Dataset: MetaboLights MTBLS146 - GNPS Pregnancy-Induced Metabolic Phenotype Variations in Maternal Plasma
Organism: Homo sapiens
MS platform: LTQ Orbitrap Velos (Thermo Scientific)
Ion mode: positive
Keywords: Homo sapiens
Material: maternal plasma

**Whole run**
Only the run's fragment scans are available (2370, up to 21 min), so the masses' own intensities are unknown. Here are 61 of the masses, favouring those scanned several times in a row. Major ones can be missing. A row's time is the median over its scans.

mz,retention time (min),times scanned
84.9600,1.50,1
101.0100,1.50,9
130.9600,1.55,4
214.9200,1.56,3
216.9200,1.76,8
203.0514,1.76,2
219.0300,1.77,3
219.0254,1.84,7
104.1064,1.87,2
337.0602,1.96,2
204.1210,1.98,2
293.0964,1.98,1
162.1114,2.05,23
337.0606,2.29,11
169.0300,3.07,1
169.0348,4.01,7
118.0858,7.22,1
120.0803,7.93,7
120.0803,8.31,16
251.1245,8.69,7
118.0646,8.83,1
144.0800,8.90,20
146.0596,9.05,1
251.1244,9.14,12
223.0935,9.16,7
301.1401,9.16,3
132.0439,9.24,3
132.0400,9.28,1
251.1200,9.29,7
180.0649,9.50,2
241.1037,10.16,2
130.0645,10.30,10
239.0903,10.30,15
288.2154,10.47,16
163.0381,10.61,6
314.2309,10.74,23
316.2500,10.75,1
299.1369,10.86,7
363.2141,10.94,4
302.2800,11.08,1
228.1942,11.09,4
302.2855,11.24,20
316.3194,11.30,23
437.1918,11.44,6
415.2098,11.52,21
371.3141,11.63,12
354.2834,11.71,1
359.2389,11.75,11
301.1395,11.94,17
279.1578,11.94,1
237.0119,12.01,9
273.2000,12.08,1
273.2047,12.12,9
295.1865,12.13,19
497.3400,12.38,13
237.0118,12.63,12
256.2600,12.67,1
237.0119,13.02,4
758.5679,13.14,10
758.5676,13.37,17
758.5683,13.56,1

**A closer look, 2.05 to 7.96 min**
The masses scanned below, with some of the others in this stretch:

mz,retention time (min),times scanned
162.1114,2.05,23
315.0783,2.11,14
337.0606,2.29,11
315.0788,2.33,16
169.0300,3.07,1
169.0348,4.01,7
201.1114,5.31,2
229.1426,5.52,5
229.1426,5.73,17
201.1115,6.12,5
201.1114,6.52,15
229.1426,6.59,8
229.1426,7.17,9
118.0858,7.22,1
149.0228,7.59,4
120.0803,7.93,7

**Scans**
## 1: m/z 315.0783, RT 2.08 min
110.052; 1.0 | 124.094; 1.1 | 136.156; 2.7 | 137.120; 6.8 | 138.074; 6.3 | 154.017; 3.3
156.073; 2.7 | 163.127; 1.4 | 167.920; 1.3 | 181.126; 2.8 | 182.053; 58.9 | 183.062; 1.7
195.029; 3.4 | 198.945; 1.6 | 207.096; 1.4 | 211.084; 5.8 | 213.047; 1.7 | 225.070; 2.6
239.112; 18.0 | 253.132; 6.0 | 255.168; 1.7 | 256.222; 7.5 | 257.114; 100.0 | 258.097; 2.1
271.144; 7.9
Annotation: The ion is C10H16N2NaO8+. This scan alone may not settle the call. Much of the strong signal is not assigned to this ion.

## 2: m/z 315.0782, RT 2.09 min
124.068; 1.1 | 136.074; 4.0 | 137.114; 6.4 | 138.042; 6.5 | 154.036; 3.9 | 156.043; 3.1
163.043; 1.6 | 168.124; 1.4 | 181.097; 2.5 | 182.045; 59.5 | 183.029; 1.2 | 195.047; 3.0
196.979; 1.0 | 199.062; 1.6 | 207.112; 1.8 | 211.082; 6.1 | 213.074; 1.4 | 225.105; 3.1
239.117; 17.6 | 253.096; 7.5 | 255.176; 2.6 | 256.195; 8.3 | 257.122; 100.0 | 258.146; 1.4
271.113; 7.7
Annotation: Tentative composition C10H16N2NaO8+. This scan alone may not settle the call. Much of the strong signal is not assigned to this ion.

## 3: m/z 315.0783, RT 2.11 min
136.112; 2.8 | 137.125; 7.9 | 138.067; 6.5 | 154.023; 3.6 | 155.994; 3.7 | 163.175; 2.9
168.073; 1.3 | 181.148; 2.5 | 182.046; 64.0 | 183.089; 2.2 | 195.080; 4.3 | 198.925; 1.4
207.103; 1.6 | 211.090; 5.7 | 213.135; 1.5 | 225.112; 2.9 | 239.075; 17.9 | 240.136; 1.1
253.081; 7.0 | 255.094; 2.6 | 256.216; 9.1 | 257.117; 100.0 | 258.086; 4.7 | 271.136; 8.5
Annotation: Tentative composition C10H16N2NaO8+. This scan alone may not settle the call. Much of the strong signal is not assigned to this ion.

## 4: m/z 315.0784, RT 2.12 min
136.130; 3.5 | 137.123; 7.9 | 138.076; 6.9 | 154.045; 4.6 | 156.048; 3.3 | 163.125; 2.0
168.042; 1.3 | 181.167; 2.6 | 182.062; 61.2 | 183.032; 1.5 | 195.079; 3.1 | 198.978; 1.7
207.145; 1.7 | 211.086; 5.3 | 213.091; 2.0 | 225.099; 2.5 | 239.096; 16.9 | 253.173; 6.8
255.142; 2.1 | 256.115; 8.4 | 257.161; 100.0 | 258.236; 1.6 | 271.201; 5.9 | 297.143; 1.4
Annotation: Tentative composition C10H16N2NaO8+. This scan alone may not settle the call. Much of the strong signal is not assigned to this ion.

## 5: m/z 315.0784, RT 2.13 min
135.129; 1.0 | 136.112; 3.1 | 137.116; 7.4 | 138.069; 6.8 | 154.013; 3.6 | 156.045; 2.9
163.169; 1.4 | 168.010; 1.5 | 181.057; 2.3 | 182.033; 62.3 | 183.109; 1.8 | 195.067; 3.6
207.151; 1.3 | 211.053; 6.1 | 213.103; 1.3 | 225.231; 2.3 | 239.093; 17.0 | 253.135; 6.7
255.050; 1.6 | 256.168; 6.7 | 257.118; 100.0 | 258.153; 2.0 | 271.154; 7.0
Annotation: Tentative composition C10H16N2NaO8+. This scan alone may not settle the call. Much of the strong signal is not assigned to this ion.

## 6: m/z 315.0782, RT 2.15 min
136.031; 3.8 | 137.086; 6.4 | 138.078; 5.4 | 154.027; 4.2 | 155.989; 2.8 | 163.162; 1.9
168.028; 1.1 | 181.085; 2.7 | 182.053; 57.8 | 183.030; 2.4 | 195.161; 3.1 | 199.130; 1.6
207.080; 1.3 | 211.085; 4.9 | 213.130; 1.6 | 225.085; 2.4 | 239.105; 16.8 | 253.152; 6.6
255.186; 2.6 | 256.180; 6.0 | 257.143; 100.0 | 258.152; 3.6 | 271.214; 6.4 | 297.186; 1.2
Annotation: Tentative composition C10H16N2NaO8+. This scan alone may not settle the call. Much of the strong signal is not assigned to this ion.

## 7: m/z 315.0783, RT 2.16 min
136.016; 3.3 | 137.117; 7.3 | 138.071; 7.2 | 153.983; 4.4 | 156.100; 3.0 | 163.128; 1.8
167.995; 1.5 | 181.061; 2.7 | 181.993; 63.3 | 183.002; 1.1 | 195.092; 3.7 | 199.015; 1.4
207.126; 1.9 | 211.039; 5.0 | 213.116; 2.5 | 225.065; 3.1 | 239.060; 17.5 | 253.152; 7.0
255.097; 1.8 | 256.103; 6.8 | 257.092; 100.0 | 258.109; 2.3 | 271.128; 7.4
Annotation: Tentative composition C10H16N2NaO8+. This scan alone may not settle the call. Much of the strong signal is not assigned to this ion.

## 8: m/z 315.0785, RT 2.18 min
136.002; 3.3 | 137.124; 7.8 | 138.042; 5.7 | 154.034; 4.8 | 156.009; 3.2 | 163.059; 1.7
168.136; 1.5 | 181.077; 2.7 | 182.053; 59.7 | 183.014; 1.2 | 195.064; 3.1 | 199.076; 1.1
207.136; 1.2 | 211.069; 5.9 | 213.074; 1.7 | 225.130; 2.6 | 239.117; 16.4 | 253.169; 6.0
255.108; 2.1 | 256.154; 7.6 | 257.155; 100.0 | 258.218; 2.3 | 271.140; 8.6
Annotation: Tentative composition C10H16N2NaO8+. This scan alone may not settle the call. Much of the strong signal is not assigned to this ion.

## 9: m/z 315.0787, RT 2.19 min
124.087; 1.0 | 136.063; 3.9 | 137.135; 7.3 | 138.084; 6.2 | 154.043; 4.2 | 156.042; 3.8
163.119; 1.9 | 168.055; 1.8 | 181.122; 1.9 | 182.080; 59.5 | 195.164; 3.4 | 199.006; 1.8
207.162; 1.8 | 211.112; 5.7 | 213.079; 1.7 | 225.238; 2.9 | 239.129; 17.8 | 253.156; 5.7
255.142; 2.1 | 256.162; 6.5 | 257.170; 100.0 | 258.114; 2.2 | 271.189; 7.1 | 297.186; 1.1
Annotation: Tentative composition C10H16N2NaO8+. This scan alone may not settle the call. Much of the strong signal is not assigned to this ion.

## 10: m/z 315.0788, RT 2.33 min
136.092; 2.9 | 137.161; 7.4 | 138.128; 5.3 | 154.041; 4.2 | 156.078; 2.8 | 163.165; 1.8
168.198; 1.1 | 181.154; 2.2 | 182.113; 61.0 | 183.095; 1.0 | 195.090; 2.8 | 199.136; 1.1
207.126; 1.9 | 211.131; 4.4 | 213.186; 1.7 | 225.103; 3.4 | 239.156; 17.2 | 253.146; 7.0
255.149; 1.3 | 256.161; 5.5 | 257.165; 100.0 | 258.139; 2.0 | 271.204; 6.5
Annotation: Tentative composition C10H16N2NaO8+. This scan alone may not settle the call. Much of the strong signal is not assigned to this ion.

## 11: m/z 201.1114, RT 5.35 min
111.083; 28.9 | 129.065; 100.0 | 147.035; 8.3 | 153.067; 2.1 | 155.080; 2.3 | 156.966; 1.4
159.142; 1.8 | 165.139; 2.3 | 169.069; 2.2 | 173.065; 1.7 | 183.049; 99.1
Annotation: Tentative composition C10H17O4+. This scan alone may not settle the call. Much of the strong signal is not assigned to this ion.

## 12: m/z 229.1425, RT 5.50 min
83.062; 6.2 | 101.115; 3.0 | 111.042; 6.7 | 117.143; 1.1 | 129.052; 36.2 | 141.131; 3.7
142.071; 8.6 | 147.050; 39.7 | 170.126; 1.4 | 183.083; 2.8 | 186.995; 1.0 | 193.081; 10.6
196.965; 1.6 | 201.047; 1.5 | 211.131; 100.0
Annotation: The ion is C12H21O4+. This scan alone may not settle the call.

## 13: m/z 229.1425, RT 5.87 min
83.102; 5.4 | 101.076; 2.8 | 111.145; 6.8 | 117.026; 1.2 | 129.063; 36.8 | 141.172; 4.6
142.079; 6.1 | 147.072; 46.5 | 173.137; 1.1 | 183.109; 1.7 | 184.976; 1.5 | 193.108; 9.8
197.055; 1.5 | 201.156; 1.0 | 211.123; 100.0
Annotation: Tentative composition C12H21O4+. This scan alone may not settle the call. Much of the strong signal is not assigned to this ion.

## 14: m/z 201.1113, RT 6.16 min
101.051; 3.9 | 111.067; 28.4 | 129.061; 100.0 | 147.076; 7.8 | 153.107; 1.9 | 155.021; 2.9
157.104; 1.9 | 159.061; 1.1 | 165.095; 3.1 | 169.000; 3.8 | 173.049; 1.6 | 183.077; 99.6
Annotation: Tentative composition C10H17O4+. This scan alone may not settle the call. Much of the strong signal is not assigned to this ion.

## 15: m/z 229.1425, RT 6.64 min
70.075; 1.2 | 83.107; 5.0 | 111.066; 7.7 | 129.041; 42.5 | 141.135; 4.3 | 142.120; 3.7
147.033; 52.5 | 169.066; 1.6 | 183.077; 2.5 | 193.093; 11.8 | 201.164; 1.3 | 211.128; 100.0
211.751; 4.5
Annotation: Tentative composition C12H21O4+. This scan alone may not settle the call. Much of the strong signal is not assigned to this ion.

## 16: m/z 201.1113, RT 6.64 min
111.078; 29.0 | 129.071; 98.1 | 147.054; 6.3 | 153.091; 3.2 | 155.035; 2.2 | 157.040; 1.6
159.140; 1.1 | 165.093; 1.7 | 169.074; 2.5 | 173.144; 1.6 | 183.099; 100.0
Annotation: Tentative composition C10H17O4+. This scan alone may not settle the call.

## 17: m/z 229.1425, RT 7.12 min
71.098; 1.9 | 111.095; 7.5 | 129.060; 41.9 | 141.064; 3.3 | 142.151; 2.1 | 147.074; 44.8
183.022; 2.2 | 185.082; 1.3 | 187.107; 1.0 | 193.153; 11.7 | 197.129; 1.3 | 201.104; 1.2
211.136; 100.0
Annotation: Tentative composition C12H21O4+. This scan alone may not settle the call.

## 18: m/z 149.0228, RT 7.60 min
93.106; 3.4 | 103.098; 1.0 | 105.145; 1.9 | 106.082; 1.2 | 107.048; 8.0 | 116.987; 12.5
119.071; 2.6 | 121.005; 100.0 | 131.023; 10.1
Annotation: Tentative composition C8H5O3+. This scan alone may not settle the call. Much of the strong signal is not assigned to this ion.

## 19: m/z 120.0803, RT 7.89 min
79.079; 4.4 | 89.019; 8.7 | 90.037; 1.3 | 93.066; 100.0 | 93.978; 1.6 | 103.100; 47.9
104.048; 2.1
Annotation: The ion is C8H10N+. This scan alone may not settle the call. Much of the strong signal is not assigned to this ion.

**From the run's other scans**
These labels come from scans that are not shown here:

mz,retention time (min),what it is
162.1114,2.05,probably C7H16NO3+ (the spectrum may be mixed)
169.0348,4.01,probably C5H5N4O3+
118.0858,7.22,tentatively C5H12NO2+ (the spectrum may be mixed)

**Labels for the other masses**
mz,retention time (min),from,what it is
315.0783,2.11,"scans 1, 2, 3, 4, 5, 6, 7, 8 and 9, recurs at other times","probably C10H16N2NaO8+ (the spectrum may be mixed) (perhaps background, or a peak's tail)"
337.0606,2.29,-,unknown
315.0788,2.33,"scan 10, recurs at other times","tentatively C10H16N2NaO8+ (the spectrum may be mixed) (perhaps background, or a peak's tail)"
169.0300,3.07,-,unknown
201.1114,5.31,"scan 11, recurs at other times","tentatively C10H17O4+ (the spectrum may be mixed) (perhaps background, or a peak's tail)"
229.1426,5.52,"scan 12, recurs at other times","probably C12H21O4+ (perhaps background, or a peak's tail)"
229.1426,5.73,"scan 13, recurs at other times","tentatively C12H21O4+ (the spectrum may be mixed) (perhaps background, or a peak's tail)"
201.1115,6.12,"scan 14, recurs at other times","tentatively C10H17O4+ (the spectrum may be mixed) (perhaps background, or a peak's tail)"
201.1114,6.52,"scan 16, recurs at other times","tentatively C10H17O4+ (perhaps background, or a peak's tail)"
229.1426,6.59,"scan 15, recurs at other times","tentatively C12H21O4+ (the spectrum may be mixed) (perhaps background, or a peak's tail)"
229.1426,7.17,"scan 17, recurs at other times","tentatively C12H21O4+ (perhaps background, or a peak's tail)"
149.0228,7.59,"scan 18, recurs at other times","tentatively C8H5O3+ (the spectrum may be mixed) (perhaps background, or a peak's tail)"
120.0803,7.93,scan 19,probably C8H10N+ (the spectrum may be mixed)